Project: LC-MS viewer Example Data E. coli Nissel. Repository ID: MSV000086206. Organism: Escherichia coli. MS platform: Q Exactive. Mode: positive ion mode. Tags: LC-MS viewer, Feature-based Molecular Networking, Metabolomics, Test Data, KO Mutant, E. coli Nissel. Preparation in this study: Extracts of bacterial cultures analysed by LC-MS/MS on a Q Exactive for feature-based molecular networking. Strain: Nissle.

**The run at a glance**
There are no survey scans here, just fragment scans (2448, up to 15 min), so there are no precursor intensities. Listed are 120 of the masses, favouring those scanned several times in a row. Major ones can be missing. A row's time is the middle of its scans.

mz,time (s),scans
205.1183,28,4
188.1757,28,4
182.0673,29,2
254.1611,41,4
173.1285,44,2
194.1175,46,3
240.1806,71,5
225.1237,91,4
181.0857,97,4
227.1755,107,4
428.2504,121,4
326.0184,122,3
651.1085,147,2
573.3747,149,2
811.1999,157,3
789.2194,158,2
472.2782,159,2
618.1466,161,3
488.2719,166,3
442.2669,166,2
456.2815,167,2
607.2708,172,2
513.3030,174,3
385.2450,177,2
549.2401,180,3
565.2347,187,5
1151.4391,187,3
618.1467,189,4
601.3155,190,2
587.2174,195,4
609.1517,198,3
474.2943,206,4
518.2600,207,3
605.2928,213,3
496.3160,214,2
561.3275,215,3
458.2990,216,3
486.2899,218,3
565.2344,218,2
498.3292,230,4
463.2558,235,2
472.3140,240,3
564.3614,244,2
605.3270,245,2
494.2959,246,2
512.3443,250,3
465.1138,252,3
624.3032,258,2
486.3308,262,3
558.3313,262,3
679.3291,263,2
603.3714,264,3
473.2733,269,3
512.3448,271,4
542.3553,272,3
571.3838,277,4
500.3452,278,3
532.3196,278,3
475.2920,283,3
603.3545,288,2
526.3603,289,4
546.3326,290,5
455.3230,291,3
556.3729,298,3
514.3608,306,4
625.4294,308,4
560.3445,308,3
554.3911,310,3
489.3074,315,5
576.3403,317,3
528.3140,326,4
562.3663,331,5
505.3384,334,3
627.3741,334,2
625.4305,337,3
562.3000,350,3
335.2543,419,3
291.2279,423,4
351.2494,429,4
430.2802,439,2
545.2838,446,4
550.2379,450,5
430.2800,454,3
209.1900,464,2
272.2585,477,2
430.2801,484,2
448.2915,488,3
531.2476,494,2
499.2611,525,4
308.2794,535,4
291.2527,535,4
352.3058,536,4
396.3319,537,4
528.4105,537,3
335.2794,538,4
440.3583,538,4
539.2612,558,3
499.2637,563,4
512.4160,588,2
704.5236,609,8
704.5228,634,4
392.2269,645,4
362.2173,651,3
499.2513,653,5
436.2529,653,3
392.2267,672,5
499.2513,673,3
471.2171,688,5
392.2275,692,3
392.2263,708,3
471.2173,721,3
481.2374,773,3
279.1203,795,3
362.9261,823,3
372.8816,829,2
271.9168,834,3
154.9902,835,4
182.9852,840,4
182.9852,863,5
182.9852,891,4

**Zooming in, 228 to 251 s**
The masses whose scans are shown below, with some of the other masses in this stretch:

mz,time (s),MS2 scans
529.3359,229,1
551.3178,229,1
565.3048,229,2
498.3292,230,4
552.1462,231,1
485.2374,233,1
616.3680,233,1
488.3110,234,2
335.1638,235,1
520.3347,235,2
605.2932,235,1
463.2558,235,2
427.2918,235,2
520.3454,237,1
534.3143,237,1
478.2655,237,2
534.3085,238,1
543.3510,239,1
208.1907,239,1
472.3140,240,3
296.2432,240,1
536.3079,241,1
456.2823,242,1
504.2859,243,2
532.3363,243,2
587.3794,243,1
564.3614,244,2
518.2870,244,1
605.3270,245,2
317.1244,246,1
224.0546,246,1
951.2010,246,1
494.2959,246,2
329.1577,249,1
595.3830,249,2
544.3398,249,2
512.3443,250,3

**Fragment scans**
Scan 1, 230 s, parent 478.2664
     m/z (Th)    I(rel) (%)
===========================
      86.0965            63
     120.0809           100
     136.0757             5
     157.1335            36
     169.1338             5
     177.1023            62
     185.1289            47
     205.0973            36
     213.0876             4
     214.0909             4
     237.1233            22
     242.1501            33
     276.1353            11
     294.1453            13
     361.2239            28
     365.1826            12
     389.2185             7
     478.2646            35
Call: Ion formula probably C23H36N5O6+.
Peaks: 86.0965 = C5H12N+; 120.0809 = C8H10N+; 136.0757 = C8H10NO+; 157.1335 = C8H17N2O+; 169.1338 = C9H17N2O+; 177.1023 = C10H13N2O+; 185.1289 = C9H17N2O2+; 205.0973 = C11H13N2O2+; 213.0876 = C9H13N2O4+; 237.1233 = C12H17N2O3+; 242.1501 = C11H20N3O3+; 276.1353 = C14H18N3O3+; 294.1453 = C14H20N3O4+ (C9H16N2O2 lost); 361.2239 = C19H29N4O3+ (C4H7NO3 lost); 365.1826 = C17H25N4O5+ (C6H11NO lost); 389.2185 = C20H29N4O4+ (C3H7NO2 lost); 478.2646 = C23H36N5O6+ (precursor)
Chance of each structure for C23H35N5O6 [M+H]+: CCC(C)C(N)C(=O)NCC(=O)NCC(=O)NC(Cc1ccccc1)C(=O)NC(C)C(=O)OC (in silico): 0.07; CCC(C)C(NC(=O)C(C)NC(=O)C(Cc1ccccc1)NC(=O)C(C)N)C(=O)NCC(=O)O: 0.03; other: 0.90

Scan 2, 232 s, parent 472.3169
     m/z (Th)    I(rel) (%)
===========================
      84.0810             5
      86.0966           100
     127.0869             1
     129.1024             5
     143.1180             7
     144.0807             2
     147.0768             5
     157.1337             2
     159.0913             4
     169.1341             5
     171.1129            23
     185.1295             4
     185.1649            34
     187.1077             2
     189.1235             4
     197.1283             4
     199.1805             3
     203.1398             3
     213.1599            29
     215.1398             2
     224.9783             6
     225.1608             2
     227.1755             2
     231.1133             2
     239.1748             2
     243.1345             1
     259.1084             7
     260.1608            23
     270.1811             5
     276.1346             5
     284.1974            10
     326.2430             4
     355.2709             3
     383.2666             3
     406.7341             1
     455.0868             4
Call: Ranked ion formulas (unconfirmed): C27H42N3O4+, score 0.30. Fragments with one fitting formula: 171.1129 C8H15N2O2+, 169.1341 C9H17N2O+, 147.0768 C5H11N2O3+, 143.1180 C7H15N2O+, 86.0966 C5H12N+.

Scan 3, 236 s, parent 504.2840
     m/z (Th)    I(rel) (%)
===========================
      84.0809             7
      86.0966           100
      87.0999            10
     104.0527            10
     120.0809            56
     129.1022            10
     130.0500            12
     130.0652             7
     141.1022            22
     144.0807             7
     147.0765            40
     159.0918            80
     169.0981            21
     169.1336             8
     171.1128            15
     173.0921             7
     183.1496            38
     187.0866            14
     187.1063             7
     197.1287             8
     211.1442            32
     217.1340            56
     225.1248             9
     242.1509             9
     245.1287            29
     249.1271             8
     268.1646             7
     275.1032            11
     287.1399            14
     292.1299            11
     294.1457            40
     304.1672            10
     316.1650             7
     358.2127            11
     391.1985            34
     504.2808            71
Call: Likely formula C25H37N5O6 ([M+H]+, ion C25H38N5O6+).
Peaks: 84.0809 = C5H10N+; 86.0966 = C5H12N+; 120.0809 = C8H10N+; 129.1022 = C6H13N2O+; 130.0500 = C5H8NO3+; 130.0652 = C9H8N+; 141.1022 = C7H13N2O+; 144.0807 = C10H10N+; 147.0765 = C5H11N2O3+; 159.0918 = C10H11N2+; 169.0981 = C8H13N2O2+; 169.1336 = C9H17N2O+; 171.1128 = C8H15N2O2+; 173.0921 = C7H13N2O3+; 183.1496 = C10H19N2O+; 187.0866 = C11H11N2O+; 197.1287 = C10H17N2O2+; 211.1442 = C11H19N2O2+; 217.1340 = C13H17N2O+; 242.1509 = C11H20N3O3+; 245.1287 = C14H17N2O2+; 249.1271 = C18H17O+; 268.1646 = C13H22N3O3+; 275.1032 = C14H15N2O4+; 287.1399 = C16H19N2O3+; 292.1299 = C14H18N3O4+; 294.1457 = C14H20N3O4+; 316.1650 = C17H22N3O3+ (C8H16N2O3 lost); 358.2127 = C20H28N3O3+ (C5H10N2O3 lost); 391.1985 = C19H27N4O5+ (C6H11NO lost); 504.2808 = C25H38N5O6+ (precursor)

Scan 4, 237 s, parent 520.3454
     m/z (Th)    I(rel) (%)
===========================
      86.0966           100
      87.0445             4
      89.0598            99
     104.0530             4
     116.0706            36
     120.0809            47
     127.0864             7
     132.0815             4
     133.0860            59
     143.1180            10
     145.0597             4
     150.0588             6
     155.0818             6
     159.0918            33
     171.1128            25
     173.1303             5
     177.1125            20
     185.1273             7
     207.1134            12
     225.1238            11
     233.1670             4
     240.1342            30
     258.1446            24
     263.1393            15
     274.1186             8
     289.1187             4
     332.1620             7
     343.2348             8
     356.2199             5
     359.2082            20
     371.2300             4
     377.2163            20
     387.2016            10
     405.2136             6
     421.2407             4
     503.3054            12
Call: Fragments with one fitting formula: 171.1128 C8H15N2O2+, 159.0918 C10H11N2+, 155.0818 C7H11N2O2+, 143.1180 C7H15N2O+, 133.0860 C6H13O3+, 120.0809 C8H10N+, 116.0706 C5H10NO2+, 89.0598 C4H9O2+, 86.0966 C5H12N+.

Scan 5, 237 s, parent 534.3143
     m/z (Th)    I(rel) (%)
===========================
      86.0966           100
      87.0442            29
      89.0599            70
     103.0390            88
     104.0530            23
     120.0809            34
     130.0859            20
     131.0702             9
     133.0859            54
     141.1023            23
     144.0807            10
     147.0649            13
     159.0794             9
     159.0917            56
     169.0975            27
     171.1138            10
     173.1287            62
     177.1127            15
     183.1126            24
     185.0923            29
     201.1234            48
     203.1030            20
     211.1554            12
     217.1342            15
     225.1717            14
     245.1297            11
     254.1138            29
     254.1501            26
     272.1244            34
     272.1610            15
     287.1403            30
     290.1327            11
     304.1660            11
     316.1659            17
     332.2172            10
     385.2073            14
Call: Ranked ion formulas (unconfirmed): C23H44N5O9+, score 0.15. Fragments with one fitting formula: 173.1287 C8H17N2O2+, 159.0917 C10H11N2+, 144.0807 C10H10N+, 141.1023 C7H13N2O+, 133.0859 C6H13O3+, 131.0702 C6H11O3+, 120.0809 C8H10N+, 103.0390 C4H7O3+, 89.0599 C4H9O2+, 87.0442 C4H7O2+, 86.0966 C5H12N+.

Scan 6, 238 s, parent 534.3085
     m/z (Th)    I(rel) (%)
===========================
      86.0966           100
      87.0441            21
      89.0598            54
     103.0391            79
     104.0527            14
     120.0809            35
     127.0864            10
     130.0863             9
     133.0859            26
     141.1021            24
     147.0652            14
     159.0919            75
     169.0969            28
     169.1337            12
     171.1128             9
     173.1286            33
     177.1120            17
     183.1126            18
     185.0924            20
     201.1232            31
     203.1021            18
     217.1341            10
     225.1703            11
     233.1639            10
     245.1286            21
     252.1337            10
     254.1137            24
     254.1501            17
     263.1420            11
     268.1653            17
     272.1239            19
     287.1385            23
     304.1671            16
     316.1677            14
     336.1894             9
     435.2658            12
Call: Fragments with one fitting formula: 173.1286 C8H17N2O2+, 169.1337 C9H17N2O+, 159.0919 C10H11N2+, 133.0859 C6H13O3+, 130.0863 C6H12NO2+, 120.0809 C8H10N+, 103.0391 C4H7O3+, 89.0598 C4H9O2+, 87.0441 C4H7O2+, 86.0966 C5H12N+.

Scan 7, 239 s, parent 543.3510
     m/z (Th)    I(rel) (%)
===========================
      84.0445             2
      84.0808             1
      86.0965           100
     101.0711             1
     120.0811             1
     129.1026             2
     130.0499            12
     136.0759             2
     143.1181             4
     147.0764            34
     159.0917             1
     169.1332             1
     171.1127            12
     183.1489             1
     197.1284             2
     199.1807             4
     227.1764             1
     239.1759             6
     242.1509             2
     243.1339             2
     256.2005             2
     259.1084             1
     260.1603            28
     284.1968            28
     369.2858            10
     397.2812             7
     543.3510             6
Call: Likely formula C25H46N6O7 ([M+H]+, ion C25H47N6O7+).
Peaks: 86.0965 = C5H12N+; 130.0499 = C5H8NO3+; 143.1181 = C7H15N2O+; 147.0764 = C5H11N2O3+; 171.1127 = C8H15N2O2+; 239.1759 = C13H23N2O2+; 260.1603 = C11H22N3O4+; 284.1968 = C14H26N3O3+; 369.2858 = C19H37N4O3+ (C6H10N2O4 lost); 397.2812 = C20H37N4O4+ (C5H10N2O3 lost); 543.3510 = C25H47N6O7+ (precursor)

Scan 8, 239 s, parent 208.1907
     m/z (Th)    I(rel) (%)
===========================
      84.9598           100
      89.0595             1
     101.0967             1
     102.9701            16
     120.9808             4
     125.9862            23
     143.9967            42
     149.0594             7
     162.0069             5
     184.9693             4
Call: Ion formula probably C10H26NO3+. This spectrum alone may not be enough to confirm it. Some main peaks are unassigned, so the spectrum may be mixed.

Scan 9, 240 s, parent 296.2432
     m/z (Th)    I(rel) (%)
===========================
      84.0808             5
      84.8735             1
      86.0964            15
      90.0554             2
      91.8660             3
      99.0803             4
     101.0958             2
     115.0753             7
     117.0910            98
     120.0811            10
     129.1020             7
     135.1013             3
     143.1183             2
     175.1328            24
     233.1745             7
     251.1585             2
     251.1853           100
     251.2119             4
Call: [M+NH4]+ of C14H30O5; best candidate, uncertain: CCOCC(C)OCC(C)OCC(C)OCC(C)O. Class: Organooxygen compounds.
Peaks: 99.0803 = C6H11O+; 115.0753 = C6H11O2+; 117.0910 = C6H13O2+; 233.1745 = C12H25O4+; 251.1853 = C12H27O5+ (C2H7N lost)
Chance of each structure for C14H30O5 [M+NH4]+: CCOCC(C)OCC(C)OCC(C)OCC(C)O: 0.61; 2-[2-[2-(2-ethoxypropoxy)propoxy]propoxy]propan-1-ol, CCOC(C)COC(C)COC(C)COC(C)CO: 0.06; other: 0.33

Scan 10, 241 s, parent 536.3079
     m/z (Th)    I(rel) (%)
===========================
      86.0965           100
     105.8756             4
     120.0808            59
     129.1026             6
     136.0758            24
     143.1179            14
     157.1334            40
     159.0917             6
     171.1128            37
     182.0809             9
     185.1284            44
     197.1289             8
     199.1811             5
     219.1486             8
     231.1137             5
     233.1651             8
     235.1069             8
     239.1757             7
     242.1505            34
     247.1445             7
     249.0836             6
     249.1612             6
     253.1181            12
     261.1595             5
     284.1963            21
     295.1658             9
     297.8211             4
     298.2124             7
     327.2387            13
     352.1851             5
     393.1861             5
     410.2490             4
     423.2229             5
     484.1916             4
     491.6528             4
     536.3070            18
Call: Likely formula C26H41N5O7 ([M+H]+, ion C26H42N5O7+). Class: Polypeptides.
Peaks: 86.0965 = C5H12N+; 120.0808 = C8H10N+; 129.1026 = C6H13N2O+; 136.0758 = C8H10NO+; 143.1179 = C7H15N2O+; 157.1334 = C8H17N2O+; 159.0917 = C10H11N2+; 171.1128 = C8H15N2O2+; 182.0809 = C9H12NO3+; 185.1284 = C9H17N2O2+; 197.1289 = C10H17N2O2+; 199.1811 = C11H23N2O+; 219.1486 = C13H19N2O+; 231.1137 = C13H15N2O2+; 233.1651 = C14H21N2O+; 235.1069 = C12H15N2O3+; 239.1757 = C13H23N2O2+; 242.1505 = C11H20N3O3+; 247.1445 = C14H19N2O2+; 249.0836 = C7H13N4O6+; 253.1181 = C12H17N2O4+; 261.1595 = C15H21N2O2+; 284.1963 = C14H26N3O3+; 295.1658 = C15H23N2O4+; 298.2124 = C15H28N3O3+; 327.2387 = C16H31N4O3+; 352.1851 = C17H26N3O5+ (C9H16N2O2 lost); 423.2229 = C20H31N4O6+ (C6H11NO lost); 536.3070 = C26H42N5O7+ (precursor)

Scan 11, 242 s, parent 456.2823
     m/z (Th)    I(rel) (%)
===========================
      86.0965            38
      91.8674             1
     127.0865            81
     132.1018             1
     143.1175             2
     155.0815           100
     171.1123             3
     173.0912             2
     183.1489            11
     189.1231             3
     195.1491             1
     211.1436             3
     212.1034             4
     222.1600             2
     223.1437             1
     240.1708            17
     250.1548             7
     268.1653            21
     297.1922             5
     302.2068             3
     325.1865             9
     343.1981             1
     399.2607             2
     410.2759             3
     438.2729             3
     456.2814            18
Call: Tentatively CCC(C)C(NC(=O)CNC(=O)C(CC(C)C)NC(=O)C1CCCN1C(=O)CN)C(=O)O or a related isomer (C21H37N5O6, [M+H]+). Class: Polypeptides.
Peaks: 86.0965 = C5H12N+; 127.0865 = C6H11N2O+; 155.0815 = C7H11N2O2+; 183.1489 = C10H19N2O+; 212.1034 = C9H14N3O3+; 240.1708 = C12H22N3O2+; 250.1548 = C13H20N3O2+; 268.1653 = C13H22N3O3+ (C8H16N2O3 lost); 297.1922 = C14H25N4O3+ (C7H13NO3 lost); 325.1865 = C15H25N4O4+ (C6H13NO2 lost); 456.2814 = C21H38N5O6+ (precursor)
Chance of each structure for C21H37N5O6 [M+H]+: CCC(C)C(NC(=O)CNC(=O)C(CC(C)C)NC(=O)C1CCCN1C(=O)CN)C(=O)O: 0.24; CC(C)CC(NC(=O)CNC(=O)C(CC(C)C)NC(=O)C1CCCN1C(=O)CN)C(=O)O: 0.16; other: 0.60

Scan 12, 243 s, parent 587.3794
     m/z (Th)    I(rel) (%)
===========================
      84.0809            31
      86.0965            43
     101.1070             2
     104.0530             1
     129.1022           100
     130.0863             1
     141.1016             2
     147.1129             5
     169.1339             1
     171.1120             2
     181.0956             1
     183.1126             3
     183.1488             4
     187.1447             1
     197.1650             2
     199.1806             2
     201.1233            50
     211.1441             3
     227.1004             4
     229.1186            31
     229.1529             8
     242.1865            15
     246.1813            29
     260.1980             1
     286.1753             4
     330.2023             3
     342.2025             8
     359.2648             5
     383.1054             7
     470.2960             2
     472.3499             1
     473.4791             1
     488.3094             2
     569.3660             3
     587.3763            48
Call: Fragments with one fitting formula: 86.0965 C5H12N+, 84.0809 C5H10N+.

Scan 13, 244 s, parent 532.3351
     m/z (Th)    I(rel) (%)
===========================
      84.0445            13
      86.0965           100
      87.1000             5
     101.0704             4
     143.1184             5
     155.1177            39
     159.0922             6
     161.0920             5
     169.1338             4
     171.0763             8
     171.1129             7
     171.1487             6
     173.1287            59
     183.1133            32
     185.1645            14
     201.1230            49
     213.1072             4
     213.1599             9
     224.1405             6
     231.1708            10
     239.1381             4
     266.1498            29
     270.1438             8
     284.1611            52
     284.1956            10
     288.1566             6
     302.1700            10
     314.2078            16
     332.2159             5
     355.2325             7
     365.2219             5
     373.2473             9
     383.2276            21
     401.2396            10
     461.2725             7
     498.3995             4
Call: Likely formula C24H45N5O8 ([M+H]+, ion C24H46N5O8+).
Peaks: 84.0445 = C4H6NO+; 86.0965 = C5H12N+; 101.0704 = C4H9N2O+; 143.1184 = C7H15N2O+; 155.1177 = C8H15N2O+; 159.0922 = C10H11N2+; 161.0920 = C6H13N2O3+; 169.1338 = C9H17N2O+; 171.0763 = C7H11N2O3+; 171.1129 = C8H15N2O2+; 171.1487 = C9H19N2O+; 173.1287 = C8H17N2O2+; 183.1133 = C9H15N2O2+; 185.1645 = C10H21N2O+; 201.1230 = C9H17N2O3+; 213.1599 = C11H21N2O2+; 231.1708 = C11H23N2O3+; 239.1381 = C12H19N2O3+; 266.1498 = C13H20N3O3+; 270.1438 = C12H20N3O4+; 284.1611 = C13H22N3O4+; 284.1956 = C14H26N3O3+; 302.1700 = C13H24N3O5+; 314.2078 = C15H28N3O4+; 373.2473 = C22H33N2O3+; 383.2276 = C18H31N4O5+ (C6H15NO3 lost); 401.2396 = C18H33N4O6+ (C6H13NO2 lost)

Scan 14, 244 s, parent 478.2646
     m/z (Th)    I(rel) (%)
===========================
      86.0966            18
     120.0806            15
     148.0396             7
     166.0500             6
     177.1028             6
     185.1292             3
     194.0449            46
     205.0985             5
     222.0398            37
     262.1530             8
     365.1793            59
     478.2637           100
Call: Tentatively CCC(C)C(NC(=O)CNC(=O)C(CC(C)C)NC(=O)C1CCCN1C(=O)CN)C(=O)O or a related isomer (C21H37N5O6, [M+Na]+). Class: Polypeptides. This ion alone may not settle the call.
Peaks: 86.0966 = C5H12N+; 120.0806 = C8H10N+; 148.0396 = C8H6NO2+; 166.0500 = C8H8NO3+; 177.1028 = C10H13N2O+; 194.0449 = C9H8NO4+; 262.1530 = C12H21N3NaO2+; 365.1793 = C15H26N4NaO5+ (C6H11NO lost); 478.2637 = C21H37N5NaO6+ (precursor)

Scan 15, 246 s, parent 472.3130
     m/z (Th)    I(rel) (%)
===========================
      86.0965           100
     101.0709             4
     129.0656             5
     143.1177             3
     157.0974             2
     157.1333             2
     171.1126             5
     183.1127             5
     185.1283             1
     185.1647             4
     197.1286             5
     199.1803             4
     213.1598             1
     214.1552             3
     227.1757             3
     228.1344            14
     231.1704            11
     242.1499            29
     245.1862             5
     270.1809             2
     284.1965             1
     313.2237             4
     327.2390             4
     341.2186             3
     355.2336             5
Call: Likely formula C22H41N5O6 ([M+H]+, ion C22H42N5O6+).
Peaks: 86.0965 = C5H12N+; 129.0656 = C5H9N2O2+; 171.1126 = C8H15N2O2+; 183.1127 = C9H15N2O2+; 197.1286 = C10H17N2O2+; 199.1803 = C11H23N2O+; 228.1344 = C10H18N3O3+; 231.1704 = C11H23N2O3+; 242.1499 = C11H20N3O3+; 245.1862 = C12H25N2O3+; 313.2237 = C15H29N4O3+ (C7H13NO3 lost); 327.2390 = C16H31N4O3+ (C6H11NO3 lost); 355.2336 = C17H31N4O4+ (C5H11NO2 lost)

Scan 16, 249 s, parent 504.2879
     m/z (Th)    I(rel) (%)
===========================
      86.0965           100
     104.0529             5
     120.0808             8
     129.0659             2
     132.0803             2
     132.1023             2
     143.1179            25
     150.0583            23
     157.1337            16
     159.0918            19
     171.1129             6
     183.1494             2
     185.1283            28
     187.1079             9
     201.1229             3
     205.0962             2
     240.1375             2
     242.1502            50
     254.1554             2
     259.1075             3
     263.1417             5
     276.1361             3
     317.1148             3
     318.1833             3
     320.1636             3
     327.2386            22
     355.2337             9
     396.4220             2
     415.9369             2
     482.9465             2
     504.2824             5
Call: Level 3: related to the [M+H]+ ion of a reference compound, CCC(C)C(N)C(=O)NC(C(=O)NCC(=O)NC(CC(C)C)C(=O)NC(CCSC)C(=O)O)C(C)CC, with -C3H6 (-42.0470 Da). 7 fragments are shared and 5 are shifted. Formula C22H41N5O6S, [M+H]+. Treat the relationship as a lead only.
Peaks: 86.0965 = C5H12N+; 104.0529 = C4H10NS+; 129.0659 = C5H9N2O2+; 143.1179 = C7H15N2O+; 150.0583 = C5H12NO2S+; 157.1337 = C8H17N2O+; 171.1129 = C8H15N2O2+; 185.1283 = C9H17N2O2+; 242.1502 = C11H20N3O3+; 320.1636 = C13H26N3O4S+ (C9H16N2O2 lost); 327.2386 = C16H31N4O3+ (C6H11NO3S lost); 355.2337 = C17H31N4O4+ (C5H11NO2S lost); 504.2824 = C22H42N5O6S+ (precursor)

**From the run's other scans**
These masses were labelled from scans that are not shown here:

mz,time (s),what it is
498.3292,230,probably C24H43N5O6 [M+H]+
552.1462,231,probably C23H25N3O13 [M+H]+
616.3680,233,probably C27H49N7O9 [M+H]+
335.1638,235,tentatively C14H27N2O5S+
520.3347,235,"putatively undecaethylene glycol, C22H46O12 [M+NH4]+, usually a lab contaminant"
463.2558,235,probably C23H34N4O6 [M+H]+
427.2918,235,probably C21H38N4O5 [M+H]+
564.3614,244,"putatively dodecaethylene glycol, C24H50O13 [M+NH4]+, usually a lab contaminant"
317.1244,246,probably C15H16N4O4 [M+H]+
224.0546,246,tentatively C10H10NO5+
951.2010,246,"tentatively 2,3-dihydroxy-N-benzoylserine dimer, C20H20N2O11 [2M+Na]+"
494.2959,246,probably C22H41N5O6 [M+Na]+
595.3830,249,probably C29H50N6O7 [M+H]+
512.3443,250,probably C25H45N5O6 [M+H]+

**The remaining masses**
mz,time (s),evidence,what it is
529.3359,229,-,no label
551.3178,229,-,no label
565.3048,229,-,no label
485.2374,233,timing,probably [M+Na]+ of the molecule that gives 463.2558 (C23H34N4O6)
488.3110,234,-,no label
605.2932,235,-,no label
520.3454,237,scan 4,no label
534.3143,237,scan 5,no label
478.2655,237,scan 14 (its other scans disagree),"tentatively CCC(C)C(NC(=O)CNC(=O)C(CC(C)C)NC(=O)C1CCCN1C(=O)CN)C(=O)O or an isomer, C21H37N5O6 [M+Na]+"
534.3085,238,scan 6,no label
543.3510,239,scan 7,probably C25H46N6O7 [M+H]+
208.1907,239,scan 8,tentatively C10H26NO3+ (the spectrum may be mixed)
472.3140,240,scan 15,probably C22H41N5O6 [M+H]+
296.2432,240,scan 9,"tentatively CCOCC(C)OCC(C)OCC(C)OCC(C)O, C14H30O5 [M+NH4]+, usually a lab contaminant"
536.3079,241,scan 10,probably C26H41N5O7 [M+H]+
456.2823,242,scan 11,"tentatively CCC(C)C(NC(=O)CNC(=O)C(CC(C)C)NC(=O)C1CCCN1C(=O)CN)C(=O)O or an isomer, C21H37N5O6 [M+H]+"
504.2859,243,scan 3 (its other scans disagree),probably C25H37N5O6 [M+H]+
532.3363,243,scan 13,probably C24H45N5O8 [M+H]+
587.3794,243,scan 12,no label
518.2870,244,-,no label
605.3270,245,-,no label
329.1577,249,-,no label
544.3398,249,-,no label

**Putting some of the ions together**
- At 235 s, 2 masses probably come from one molecule, C23H34N4O6: 463.2558 [M+H]+ and 485.2374 [M+Na]+.